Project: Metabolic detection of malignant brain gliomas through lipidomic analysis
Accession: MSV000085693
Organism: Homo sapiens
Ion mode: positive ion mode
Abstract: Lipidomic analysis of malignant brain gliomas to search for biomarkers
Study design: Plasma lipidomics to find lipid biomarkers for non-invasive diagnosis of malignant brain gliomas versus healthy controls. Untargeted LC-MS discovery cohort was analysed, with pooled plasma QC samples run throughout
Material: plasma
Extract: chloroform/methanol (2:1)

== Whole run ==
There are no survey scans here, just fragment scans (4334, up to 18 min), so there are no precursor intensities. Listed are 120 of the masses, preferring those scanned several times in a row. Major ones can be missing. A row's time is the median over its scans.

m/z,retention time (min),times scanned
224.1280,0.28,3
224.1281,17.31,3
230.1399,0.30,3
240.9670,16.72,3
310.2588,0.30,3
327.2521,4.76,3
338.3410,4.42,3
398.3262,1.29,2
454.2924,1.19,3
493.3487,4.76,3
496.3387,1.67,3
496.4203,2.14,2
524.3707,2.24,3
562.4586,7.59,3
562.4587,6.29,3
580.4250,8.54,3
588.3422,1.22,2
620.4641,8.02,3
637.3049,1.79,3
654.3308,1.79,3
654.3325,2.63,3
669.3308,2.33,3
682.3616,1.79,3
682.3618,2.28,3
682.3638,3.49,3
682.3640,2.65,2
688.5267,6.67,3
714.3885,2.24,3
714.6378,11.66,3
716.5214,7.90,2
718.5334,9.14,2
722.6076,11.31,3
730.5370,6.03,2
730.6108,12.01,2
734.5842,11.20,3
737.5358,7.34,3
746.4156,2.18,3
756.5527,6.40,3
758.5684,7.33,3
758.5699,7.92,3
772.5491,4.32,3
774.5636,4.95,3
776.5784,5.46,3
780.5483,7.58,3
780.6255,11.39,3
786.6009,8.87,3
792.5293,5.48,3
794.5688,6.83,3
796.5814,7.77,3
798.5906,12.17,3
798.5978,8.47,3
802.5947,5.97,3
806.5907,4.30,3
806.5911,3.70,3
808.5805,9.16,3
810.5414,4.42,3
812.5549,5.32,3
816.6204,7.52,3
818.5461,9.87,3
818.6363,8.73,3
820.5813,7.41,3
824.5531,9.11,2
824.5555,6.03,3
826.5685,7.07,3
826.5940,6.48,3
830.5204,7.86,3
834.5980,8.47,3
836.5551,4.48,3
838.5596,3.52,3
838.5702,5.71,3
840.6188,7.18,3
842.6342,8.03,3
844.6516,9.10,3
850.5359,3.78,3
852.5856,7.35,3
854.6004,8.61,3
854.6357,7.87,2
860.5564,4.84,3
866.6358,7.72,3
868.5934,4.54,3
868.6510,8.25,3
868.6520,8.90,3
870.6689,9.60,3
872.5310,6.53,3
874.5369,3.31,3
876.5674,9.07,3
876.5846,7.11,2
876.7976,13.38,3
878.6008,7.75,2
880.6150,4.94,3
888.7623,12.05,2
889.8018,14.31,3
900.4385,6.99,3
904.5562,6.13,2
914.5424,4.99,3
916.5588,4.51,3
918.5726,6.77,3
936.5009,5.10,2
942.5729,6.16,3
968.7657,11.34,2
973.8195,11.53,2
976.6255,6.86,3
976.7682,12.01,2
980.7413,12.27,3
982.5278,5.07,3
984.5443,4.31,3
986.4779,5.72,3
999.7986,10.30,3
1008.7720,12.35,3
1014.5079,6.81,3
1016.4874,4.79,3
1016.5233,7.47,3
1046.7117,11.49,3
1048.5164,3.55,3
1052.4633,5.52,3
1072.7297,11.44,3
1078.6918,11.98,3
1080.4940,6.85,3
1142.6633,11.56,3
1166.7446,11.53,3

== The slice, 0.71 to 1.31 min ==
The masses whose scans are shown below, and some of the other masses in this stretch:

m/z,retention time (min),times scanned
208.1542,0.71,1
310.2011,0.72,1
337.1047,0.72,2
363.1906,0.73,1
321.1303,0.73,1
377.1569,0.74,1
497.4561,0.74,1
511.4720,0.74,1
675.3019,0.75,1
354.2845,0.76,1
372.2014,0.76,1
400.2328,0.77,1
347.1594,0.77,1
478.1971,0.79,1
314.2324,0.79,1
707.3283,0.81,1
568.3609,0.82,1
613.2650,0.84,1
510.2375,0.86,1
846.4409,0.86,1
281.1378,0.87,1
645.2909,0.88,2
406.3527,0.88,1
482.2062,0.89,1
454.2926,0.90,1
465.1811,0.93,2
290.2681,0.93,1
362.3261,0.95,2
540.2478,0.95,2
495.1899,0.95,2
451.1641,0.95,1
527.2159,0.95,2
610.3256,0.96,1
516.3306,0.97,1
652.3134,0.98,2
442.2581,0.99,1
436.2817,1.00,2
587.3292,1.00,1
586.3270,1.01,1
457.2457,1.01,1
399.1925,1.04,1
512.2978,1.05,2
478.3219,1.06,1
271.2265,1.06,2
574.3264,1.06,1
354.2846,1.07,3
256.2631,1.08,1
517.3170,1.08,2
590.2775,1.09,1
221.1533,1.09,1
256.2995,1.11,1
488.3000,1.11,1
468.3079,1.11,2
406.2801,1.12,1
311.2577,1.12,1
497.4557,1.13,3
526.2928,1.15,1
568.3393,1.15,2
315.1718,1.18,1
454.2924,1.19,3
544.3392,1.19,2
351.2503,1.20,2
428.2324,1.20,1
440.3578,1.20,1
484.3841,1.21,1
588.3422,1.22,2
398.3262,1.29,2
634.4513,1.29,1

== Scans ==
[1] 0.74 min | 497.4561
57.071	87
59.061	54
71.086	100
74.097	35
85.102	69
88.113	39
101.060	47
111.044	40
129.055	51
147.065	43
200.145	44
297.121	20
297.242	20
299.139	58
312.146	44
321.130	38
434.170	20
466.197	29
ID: Ion formula C31H61O4+; adduct and structure open. Estimated probability 0.98.
Peak assignments:
- 57.071 = C4H9+
- 71.086 = C5H11+
- 85.102 = C6H13+
- 101.060 = C5H9O2+
- 111.044 = C6H7O2+
- 129.055 = C6H9O3+
- 147.065 = C6H11O4+
- 297.242 = C18H33O3+

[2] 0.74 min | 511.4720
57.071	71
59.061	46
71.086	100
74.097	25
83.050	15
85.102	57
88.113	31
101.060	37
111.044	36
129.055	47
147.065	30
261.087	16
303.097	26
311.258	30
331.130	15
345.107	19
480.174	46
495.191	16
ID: Ion formula C32H63O4+; adduct and structure open. Estimated probability 0.98. Likely class: Fatty Acyls.
Peak assignments:
- 57.071 = C4H9+
- 71.086 = C5H11+
- 83.050 = C5H7O+
- 85.102 = C6H13+
- 101.060 = C5H9O2+
- 111.044 = C6H7O2+
- 129.055 = C6H9O3+
- 147.065 = C6H11O4+
- 311.258 = C19H35O3+

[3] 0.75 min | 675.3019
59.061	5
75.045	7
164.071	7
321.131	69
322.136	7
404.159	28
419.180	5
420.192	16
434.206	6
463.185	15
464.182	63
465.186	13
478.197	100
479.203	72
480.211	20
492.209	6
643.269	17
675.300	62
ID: Tentative formulas, best first: C37H47N4O4S2+ 0.24. By mass alone: 75.045 C3H7O2+, 59.061 C2H7N2+.

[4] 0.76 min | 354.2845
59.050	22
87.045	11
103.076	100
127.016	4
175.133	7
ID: Likely formula C17H36O6 ([M+NH4]+, ion C17H40NO6+). Estimated probability 0.95. Likely class: Organooxygen compounds.
Chance of each structure for C17H36O6 [M+NH4]+:
- CCCCOCCOCCOCOCCOCCOCCCC, p=0.42
- other, p=0.58
Peak assignments:
- 59.050 = C3H7O+
- 87.045 = C4H7O2+
- 103.076 = C5H11O2+
- 175.133 = C9H19O3+

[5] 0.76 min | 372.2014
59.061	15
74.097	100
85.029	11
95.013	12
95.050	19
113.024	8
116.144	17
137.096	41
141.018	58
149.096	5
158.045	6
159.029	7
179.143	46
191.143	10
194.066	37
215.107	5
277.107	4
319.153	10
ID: Ion formula C18H30NO7+; adduct and structure open. Estimated probability 0.99.
Peak assignments:
- 85.029 = C4H5O2+
- 95.013 = C5H3O2+
- 95.050 = C6H7O+
- 113.024 = C5H5O3+
- 137.096 = C9H13O+
- 141.018 = C6H5O4+
- 149.096 = C10H13O+
- 158.045 = C6H8NO4+
- 159.029 = C6H7O5+
- 179.143 = C12H19O+ loss of C6H11NO6
- 191.143 = C13H19O+ loss of C5H11NO6
- 194.066 = C6H12NO6+ loss of C12H18O
- 277.107 = C15H17O5+
- 319.153 = C18H23O5+ loss of 2 H2O + NH3

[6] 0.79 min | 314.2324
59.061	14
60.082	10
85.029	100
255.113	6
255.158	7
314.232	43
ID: CAR 10:1, C17H31NO4, [M+H]+; acylcarnitine by its class-specific fragments.
Peak assignments:
- 60.082 = C3H10N+
- 85.029 = C4H5O2+
- 255.158 = C14H23O4+ loss of C3H9N
- 314.232 = C17H32NO4+ (precursor)

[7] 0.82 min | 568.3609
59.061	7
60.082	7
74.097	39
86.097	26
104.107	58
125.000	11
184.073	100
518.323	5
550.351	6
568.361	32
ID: Likely formula C27H54NO9P ([M+H]+, ion C27H55NO9P+). Estimated probability 0.97.
Chance of each structure for C27H54NO9P [M+H]+:
- COC(=O)CCCCCCCCCCCCCCCCC(=O)OCC(O)COP(=O)([O-])OCC[N+](C)(C)C (in silico), p=0.14
- other, p=0.86
Peak assignments:
- 60.082 = C3H10N+
- 74.097 = C4H12N+
- 86.097 = C5H12N+
- 104.107 = C5H14NO+
- 125.000 = C2H6O4P+
- 518.323 = C26H49NO7P+
- 550.351 = C27H53NO8P+ loss of H2O
- 568.361 = C27H55NO9P+ (precursor)

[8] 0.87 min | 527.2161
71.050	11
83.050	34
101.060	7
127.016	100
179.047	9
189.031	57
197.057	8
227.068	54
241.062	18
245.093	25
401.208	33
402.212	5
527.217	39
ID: Likely formula C22H40O10P2 ([M+H]+, ion C22H41O10P2+). Estimated probability 0.91.
Chance of each structure for C22H40O10P2 [M+H]+:
- COP(=O)(OC)OCC(CO)(CO)COP(=O)(OC)Oc1ccc(C(C)(C)C)cc1C(C)(C)C (in silico), p=0.13
- COP(=O)(OC)OCC(CO)(CO)COP(=O)(OC)Oc1c(C(C)(C)C)cccc1C(C)(C)C (in silico), p=0.04
- other, p=0.83
Peak assignments:
- 71.050 = C4H7O+
- 83.050 = C5H7O+
- 101.060 = C5H9O2+
- 127.016 = C2H8O4P+
- 179.047 = C6H12O4P+
- 189.031 = C7H10O4P+
- 197.057 = C6H14O5P+
- 227.068 = C7H16O6P+
- 241.062 = C11H14O4P+
- 245.093 = C11H18O4P+
- 401.208 = C20H34O6P+ loss of C2H7O4P
- 527.217 = C22H41O10P2+ (precursor)

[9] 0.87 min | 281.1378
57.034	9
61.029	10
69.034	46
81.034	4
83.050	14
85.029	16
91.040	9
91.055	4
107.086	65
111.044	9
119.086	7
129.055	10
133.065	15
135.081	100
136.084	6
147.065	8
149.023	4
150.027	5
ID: Ion formula C15H21O5+; adduct and structure open. Estimated probability 0.99.
Peak assignments:
- 57.034 = C3H5O+
- 61.029 = C2H5O2+
- 69.034 = C4H5O+
- 81.034 = C5H5O+
- 83.050 = C5H7O+ loss of C10H14O4
- 85.029 = C4H5O2+ loss of C11H16O3
- 91.040 = C3H7O3+ loss of C12H14O2
- 91.055 = C7H7+ loss of C8H14O5
- 107.086 = C8H11+ loss of C7H10O5
- 111.044 = C6H7O2+ loss of C9H14O3
- 119.086 = C9H11+ loss of C6H10O5
- 129.055 = C6H9O3+ loss of C9H12O2
- 133.065 = C9H9O+ loss of C6H12O4
- 135.081 = C9H11O+ loss of C6H10O4
- 147.065 = C6H11O4+ loss of C9H10O
- 149.023 = C8H5O3+ loss of C7H16O2

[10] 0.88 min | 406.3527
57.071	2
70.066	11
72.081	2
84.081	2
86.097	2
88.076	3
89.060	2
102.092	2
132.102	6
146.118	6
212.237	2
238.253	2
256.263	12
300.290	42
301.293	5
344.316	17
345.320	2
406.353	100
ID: Ion formula C22H48NO5+; adduct and structure open. Estimated probability 0.98. Likely class: Organonitrogen compounds.
Peak assignments:
- 57.071 = C4H9+
- 70.066 = C4H8N+
- 72.081 = C4H10N+
- 84.081 = C5H10N+
- 86.097 = C5H12N+
- 88.076 = C4H10NO+
- 102.092 = C5H12NO+
- 132.102 = C6H14NO2+
- 146.118 = C7H16NO2+
- 212.237 = C14H30N+ loss of C8H18O5
- 256.263 = C16H34NO+ loss of C6H14O4
- 300.290 = C18H38NO2+ loss of C4H10O3
- 344.316 = C20H42NO3+ loss of C2H6O2
- 406.353 = C22H48NO5+ (precursor)

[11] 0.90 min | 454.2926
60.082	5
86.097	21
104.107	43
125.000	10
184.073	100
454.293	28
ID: Fragments are those of a lysophosphatidylcholine. Mass fits LPC 13:0, C21H44NO7P, as [M+H]+.
Peak assignments:
- 60.082 = C3H10N+
- 86.097 = C5H12N+
- 104.107 = C5H14NO+
- 125.000 = C2H6O4P+
- 454.293 = C21H45NO7P+ (precursor)

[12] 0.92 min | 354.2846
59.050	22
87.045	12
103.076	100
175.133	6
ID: Likely formula C17H36O6 ([M+NH4]+, ion C17H40NO6+). Estimated probability 0.95. Likely class: Organooxygen compounds.
Chance of each structure for C17H36O6 [M+NH4]+:
- CCCCOCCOCCOCOCCOCCOCCCC, p=0.42
- other, p=0.58
Peak assignments:
- 59.050 = C3H7O+
- 87.045 = C4H7O2+
- 103.076 = C5H11O2+
- 175.133 = C9H19O3+

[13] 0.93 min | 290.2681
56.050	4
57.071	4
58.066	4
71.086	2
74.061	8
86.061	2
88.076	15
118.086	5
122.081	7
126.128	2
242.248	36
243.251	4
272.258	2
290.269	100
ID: Likely formula C16H35NO3 ([M+H]+, ion C16H36NO3+). Estimated probability 0.90. Likely class: Organonitrogen compounds.
Chance of each structure for C16H35NO3 [M+H]+:
- N,N-bis(2-hydroxyethyl)dodecan-1-amine oxide, CCCCCCCCCCCC[N+]([O-])(CCO)CCO, p=0.49
- other, p=0.51
Peak assignments:
- 56.050 = C3H6N+
- 57.071 = C4H9+
- 58.066 = C3H8N+
- 71.086 = C5H11+
- 74.061 = C3H8NO+
- 86.061 = C4H8NO+
- 88.076 = C4H10NO+
- 118.086 = C5H12NO2+ loss of C11H24O
- 122.081 = C4H12NO3+ loss of C12H24
- 126.128 = C8H16N+
- 242.248 = C15H32NO+ loss of CH4O2
- 272.258 = C16H34NO2+ loss of H2O
- 290.269 = C16H36NO3+ (precursor)

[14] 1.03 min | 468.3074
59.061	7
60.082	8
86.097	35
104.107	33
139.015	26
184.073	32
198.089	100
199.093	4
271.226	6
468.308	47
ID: lysophosphatidylcholine; LPC 14:0; C22H46NO7P; [M+H]+.
Peak assignments:
- 60.082 = C3H10N+
- 86.097 = C5H12N+
- 104.107 = C5H14NO+
- 139.015 = C3H8O4P+
- 198.089 = C6H17NO4P+
- 271.226 = C16H31O3+ loss of C6H16NO4P
- 468.308 = C22H47NO7P+ (precursor)

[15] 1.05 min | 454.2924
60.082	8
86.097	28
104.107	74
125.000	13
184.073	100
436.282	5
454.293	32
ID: [M+H]+ of LPC 13:0, C21H44NO7P (rule-based lipid annotation). The spectrum gives chain length, not branching or attachment site.
Peak assignments:
- 60.082 = C3H10N+
- 86.097 = C5H12N+
- 104.107 = C5H14NO+
- 125.000 = C2H6O4P+
- 436.282 = C21H43NO6P+ loss of H2O
- 454.293 = C21H45NO7P+ (precursor)

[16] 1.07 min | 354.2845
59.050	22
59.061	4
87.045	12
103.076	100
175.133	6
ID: Likely formula C17H36O6 ([M+NH4]+, ion C17H40NO6+). Estimated probability 0.95. Likely class: Organooxygen compounds.
Chance of each structure for C17H36O6 [M+NH4]+:
- CCCCOCCOCCOCOCCOCCOCCCC, p=0.42
- other, p=0.58
Peak assignments:
- 59.050 = C3H7O+
- 87.045 = C4H7O2+
- 103.076 = C5H11O2+
- 175.133 = C9H19O3+

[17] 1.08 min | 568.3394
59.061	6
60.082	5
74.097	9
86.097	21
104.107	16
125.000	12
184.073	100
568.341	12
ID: [M+H]+ of LPC 22:6, C30H50NO7P (rule-based lipid annotation). Double-bond position and branching are not determined.
Peak assignments:
- 60.082 = C3H10N+
- 74.097 = C4H12N+
- 86.097 = C5H12N+
- 104.107 = C5H14NO+
- 125.000 = C2H6O4P+
- 568.341 = C30H51NO7P+ (precursor)

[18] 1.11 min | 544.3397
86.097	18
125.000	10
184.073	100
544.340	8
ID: Lipid: LPC 20:4 (C28H50NO7P, [M+H]+).
Peak assignments:
- 86.097 = C5H12N+
- 125.000 = C2H6O4P+
- 544.340 = C28H51NO7P+ (precursor)

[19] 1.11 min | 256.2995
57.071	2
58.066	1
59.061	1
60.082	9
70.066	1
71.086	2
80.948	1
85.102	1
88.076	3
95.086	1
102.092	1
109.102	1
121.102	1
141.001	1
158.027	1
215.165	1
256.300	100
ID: Ion formula C17H38N+; adduct and structure open. Estimated probability 1.00. Likely class: Organonitrogen compounds.
Peak assignments:
- 57.071 = C4H9+ loss of C13H29N
- 58.066 = C3H8N+ loss of C14H30
- 60.082 = C3H10N+ loss of C14H28
- 71.086 = C5H11+ loss of C12H27N
- 85.102 = C6H13+ loss of C11H25N
- 256.300 = C17H38N+ (precursor)

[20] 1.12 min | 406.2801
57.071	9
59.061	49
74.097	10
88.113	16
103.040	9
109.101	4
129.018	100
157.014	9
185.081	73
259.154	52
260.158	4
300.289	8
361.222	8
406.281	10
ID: Likely formula C20H36O7 ([M+NH4]+, ion C20H40NO7+). Estimated probability 0.96. Likely class: Carboxylic acids and derivatives.
Chance of each structure for C20H36O7 [M+NH4]+:
- CCCCCCOC(=O)C(O)(CC(=O)OCCCC)CC(=O)OCCCC, p=0.22
- CCCCCCOC(=O)CC(O)(CC(=O)OCCCC)C(=O)OCCCC (in silico), p=0.13
- other, p=0.65
Peak assignments:
- 57.071 = C4H9+
- 103.040 = C4H7O3+
- 109.101 = C8H13+
- 129.018 = C5H5O4+
- 157.014 = C6H5O5+
- 185.081 = C9H13O4+
- 259.154 = C13H23O5+ loss of C7H17NO2
- 300.289 = C18H38NO2+ loss of C2H2O5
- 361.222 = C18H33O7+ loss of C2H7N
- 406.281 = C20H40NO7+ (precursor)

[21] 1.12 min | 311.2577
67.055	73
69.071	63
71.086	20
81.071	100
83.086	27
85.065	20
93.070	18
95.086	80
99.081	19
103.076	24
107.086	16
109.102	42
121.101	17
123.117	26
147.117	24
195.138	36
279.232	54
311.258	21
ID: Ion formula C19H35O3+; adduct and structure open. Estimated probability 0.99.
Peak assignments:
- 67.055 = C5H7+
- 69.071 = C5H9+
- 71.086 = C5H11+
- 81.071 = C6H9+
- 83.086 = C6H11+
- 85.065 = C5H9O+
- 93.070 = C7H9+
- 95.086 = C7H11+
- 99.081 = C6H11O+
- 103.076 = C5H11O2+
- 107.086 = C8H11+
- 109.102 = C8H13+
- 121.101 = C9H13+ loss of C10H22O3
- 123.117 = C9H15+ loss of C10H20O3
- 147.117 = C11H15+
- 195.138 = C12H19O2+ loss of C7H16O
- 279.232 = C18H31O2+ loss of CH4O
- 311.258 = C19H35O3+ (precursor)

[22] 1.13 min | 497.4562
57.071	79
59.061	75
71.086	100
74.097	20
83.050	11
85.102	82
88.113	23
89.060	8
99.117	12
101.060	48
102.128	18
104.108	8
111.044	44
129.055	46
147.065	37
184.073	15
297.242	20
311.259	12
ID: Ion formula C31H61O4+; adduct and structure open. Estimated probability 0.95. Likely class: Fatty Acyls.
Peak assignments:
- 57.071 = C4H9+
- 71.086 = C5H11+
- 83.050 = C5H7O+
- 85.102 = C6H13+
- 99.117 = C7H15+
- 101.060 = C5H9O2+
- 111.044 = C6H7O2+
- 129.055 = C6H9O3+
- 147.065 = C6H11O4+
- 297.242 = C18H33O3+
- 311.259 = C19H35O3+ loss of C12H26O

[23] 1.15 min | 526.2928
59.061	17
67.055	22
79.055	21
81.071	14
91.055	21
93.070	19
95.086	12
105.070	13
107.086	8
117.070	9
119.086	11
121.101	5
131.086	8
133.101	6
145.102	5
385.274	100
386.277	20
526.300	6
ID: Level 3: LPE 22:6 | C27H44NO7P | [M+H]+.
Peak assignments:
- 67.055 = C5H7+
- 79.055 = C6H7+
- 81.071 = C6H9+
- 91.055 = C7H7+
- 93.070 = C7H9+
- 95.086 = C7H11+
- 105.070 = C8H9+
- 107.086 = C8H11+
- 117.070 = C9H9+
- 119.086 = C9H11+
- 121.101 = C9H13+
- 131.086 = C10H11+
- 133.101 = C10H13+
- 145.102 = C11H13+
- 526.300 = C27H45NO7P+ (precursor)

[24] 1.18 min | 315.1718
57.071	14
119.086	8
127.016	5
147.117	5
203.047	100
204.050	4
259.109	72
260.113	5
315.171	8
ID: Likely formula C16H27O4P ([M+H]+, ion C16H28O4P+). Estimated probability 1.00. Likely class: Organic phosphoric acids and derivatives.
Chance of each structure for C16H27O4P [M+H]+:
- COP(=O)(OC)Oc1ccc(C(C)(C)C)cc1C(C)(C)C (in silico), p=0.19
- other, p=0.81
Peak assignments:
- 57.071 = C4H9+
- 119.086 = C9H11+ loss of C7H17O4P
- 127.016 = C2H8O4P+ loss of C14H20
- 147.117 = C11H15+ loss of C5H13O4P
- 203.047 = C8H12O4P+ loss of C8H16
- 259.109 = C12H20O4P+ loss of C4H8
- 315.171 = C16H28O4P+ (precursor)

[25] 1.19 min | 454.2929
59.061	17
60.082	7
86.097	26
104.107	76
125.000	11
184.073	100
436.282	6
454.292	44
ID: LPC 13:0, C21H44NO7P, [M+H]+; lysophosphatidylcholine by its class-specific fragments.
Peak assignments:
- 60.082 = C3H10N+
- 86.097 = C5H12N+
- 104.107 = C5H14NO+
- 125.000 = C2H6O4P+
- 436.282 = C21H43NO6P+ loss of H2O
- 454.292 = C21H45NO7P+ (precursor)

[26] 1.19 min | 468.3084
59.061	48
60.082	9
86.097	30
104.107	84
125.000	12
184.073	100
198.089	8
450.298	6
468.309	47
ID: Fragments are those of a lysophosphatidylcholine. Mass fits LPC 14:0, C22H46NO7P, as [M+H]+.
Peak assignments:
- 60.082 = C3H10N+
- 86.097 = C5H12N+
- 104.107 = C5H14NO+
- 125.000 = C2H6O4P+
- 198.089 = C6H17NO4P+
- 450.298 = C22H45NO6P+ loss of H2O
- 468.309 = C22H47NO7P+ (precursor)

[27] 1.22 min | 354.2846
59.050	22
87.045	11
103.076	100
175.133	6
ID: Likely formula C17H36O6 ([M+NH4]+, ion C17H40NO6+). Estimated probability 0.95.
Chance of each structure for C17H36O6 [M+NH4]+:
- CCCCOCCOCCOCOCCOCCOCCCC, p=0.42
- other, p=0.58
Peak assignments:
- 59.050 = C3H7O+
- 87.045 = C4H7O2+
- 103.076 = C5H11O2+
- 175.133 = C9H19O3+

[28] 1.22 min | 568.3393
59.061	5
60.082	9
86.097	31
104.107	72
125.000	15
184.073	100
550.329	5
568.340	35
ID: Fragments are those of a lysophosphatidylcholine. Mass fits LPC 22:6, C30H50NO7P, as [M+H]+.
Peak assignments:
- 60.082 = C3H10N+
- 86.097 = C5H12N+
- 104.107 = C5H14NO+
- 125.000 = C2H6O4P+
- 550.329 = C30H49NO6P+ loss of H2O
- 568.340 = C30H51NO7P+ (precursor)

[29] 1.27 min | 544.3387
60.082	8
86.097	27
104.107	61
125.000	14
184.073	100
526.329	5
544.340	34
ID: Level 3: LPC 20:4 | C28H50NO7P | [M+H]+.
Peak assignments:
- 60.082 = C3H10N+
- 86.097 = C5H12N+
- 104.107 = C5H14NO+
- 125.000 = C2H6O4P+
- 526.329 = C28H49NO6P+ loss of H2O
- 544.340 = C28H51NO7P+ (precursor)

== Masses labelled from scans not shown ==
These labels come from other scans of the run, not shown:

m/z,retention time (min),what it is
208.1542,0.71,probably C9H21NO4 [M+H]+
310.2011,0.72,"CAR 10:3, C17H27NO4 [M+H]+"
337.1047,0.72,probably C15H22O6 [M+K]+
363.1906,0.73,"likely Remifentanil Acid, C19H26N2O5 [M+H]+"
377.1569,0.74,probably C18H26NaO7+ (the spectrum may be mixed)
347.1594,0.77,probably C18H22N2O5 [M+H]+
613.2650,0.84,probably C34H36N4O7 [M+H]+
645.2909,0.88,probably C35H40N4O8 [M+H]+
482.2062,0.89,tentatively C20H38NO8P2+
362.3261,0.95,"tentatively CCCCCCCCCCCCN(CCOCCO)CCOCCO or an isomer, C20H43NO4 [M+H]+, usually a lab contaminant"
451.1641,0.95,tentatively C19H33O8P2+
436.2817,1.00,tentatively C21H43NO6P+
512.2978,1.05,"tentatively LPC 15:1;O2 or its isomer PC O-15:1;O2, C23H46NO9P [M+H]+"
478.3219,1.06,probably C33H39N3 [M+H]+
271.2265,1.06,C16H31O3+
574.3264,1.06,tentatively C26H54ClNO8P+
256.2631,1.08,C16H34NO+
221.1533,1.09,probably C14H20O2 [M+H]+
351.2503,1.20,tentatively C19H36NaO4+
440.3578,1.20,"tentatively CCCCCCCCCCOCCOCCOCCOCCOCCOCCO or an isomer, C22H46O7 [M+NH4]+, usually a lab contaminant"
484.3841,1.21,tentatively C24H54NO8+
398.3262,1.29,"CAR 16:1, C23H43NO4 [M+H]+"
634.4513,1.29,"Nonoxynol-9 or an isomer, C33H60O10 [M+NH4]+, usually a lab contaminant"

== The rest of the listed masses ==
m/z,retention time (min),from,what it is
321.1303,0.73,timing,probably [M+Na]+ of the molecule that gives 337.1047 (C15H22O6)
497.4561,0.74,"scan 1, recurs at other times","C31H61O4+ (perhaps background, or a peak's tail)"
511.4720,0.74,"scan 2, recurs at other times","C32H63O4+ (perhaps background, or a peak's tail)"
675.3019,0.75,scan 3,unknown
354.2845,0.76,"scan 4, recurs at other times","probably C17H36O6 [M+NH4]+ (perhaps background, or a peak's tail)"
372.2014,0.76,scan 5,C18H30NO7+
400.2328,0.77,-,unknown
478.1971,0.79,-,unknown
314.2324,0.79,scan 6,"CAR 10:1, C17H31NO4 [M+H]+"
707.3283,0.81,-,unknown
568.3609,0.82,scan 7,probably C27H54NO9P [M+H]+
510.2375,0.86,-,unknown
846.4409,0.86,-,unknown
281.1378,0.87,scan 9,C15H21O5+
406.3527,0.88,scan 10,C22H48NO5+
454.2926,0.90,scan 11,"LPC 13:0, C21H44NO7P [M+H]+"
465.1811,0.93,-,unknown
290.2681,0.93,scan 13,probably C16H35NO3 [M+H]+
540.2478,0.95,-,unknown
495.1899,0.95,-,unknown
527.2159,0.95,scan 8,probably C22H40O10P2 [M+H]+
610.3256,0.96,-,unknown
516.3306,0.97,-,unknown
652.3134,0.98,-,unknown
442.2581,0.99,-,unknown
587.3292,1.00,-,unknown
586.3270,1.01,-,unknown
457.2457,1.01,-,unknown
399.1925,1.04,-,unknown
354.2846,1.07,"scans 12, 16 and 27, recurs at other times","probably C17H36O6 [M+NH4]+ (perhaps background, or a peak's tail)"
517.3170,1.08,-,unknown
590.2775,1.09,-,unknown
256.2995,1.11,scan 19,C17H38N+
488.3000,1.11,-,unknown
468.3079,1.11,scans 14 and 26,"LPC 14:0, C22H46NO7P [M+H]+"
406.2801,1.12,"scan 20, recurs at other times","probably C20H36O7 [M+NH4]+ (perhaps background, or a peak's tail)"
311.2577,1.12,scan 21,C19H35O3+
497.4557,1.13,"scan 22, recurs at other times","C31H61O4+ (perhaps background, or a peak's tail)"
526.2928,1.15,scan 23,"LPE 22:6, C27H44NO7P [M+H]+"
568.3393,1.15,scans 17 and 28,"LPC 22:6, C30H50NO7P [M+H]+"
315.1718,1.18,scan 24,probably C16H27O4P [M+H]+
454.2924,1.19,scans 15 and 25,"LPC 13:0, C21H44NO7P [M+H]+"
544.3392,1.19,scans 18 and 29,"LPC 20:4, C28H50NO7P [M+H]+"
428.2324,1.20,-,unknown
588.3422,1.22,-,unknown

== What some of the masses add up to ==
- At 0.72 min, 2 masses probably come from one molecule, C15H22O6: 337.1047 [M+K]+ and 321.1303 [M+Na]+.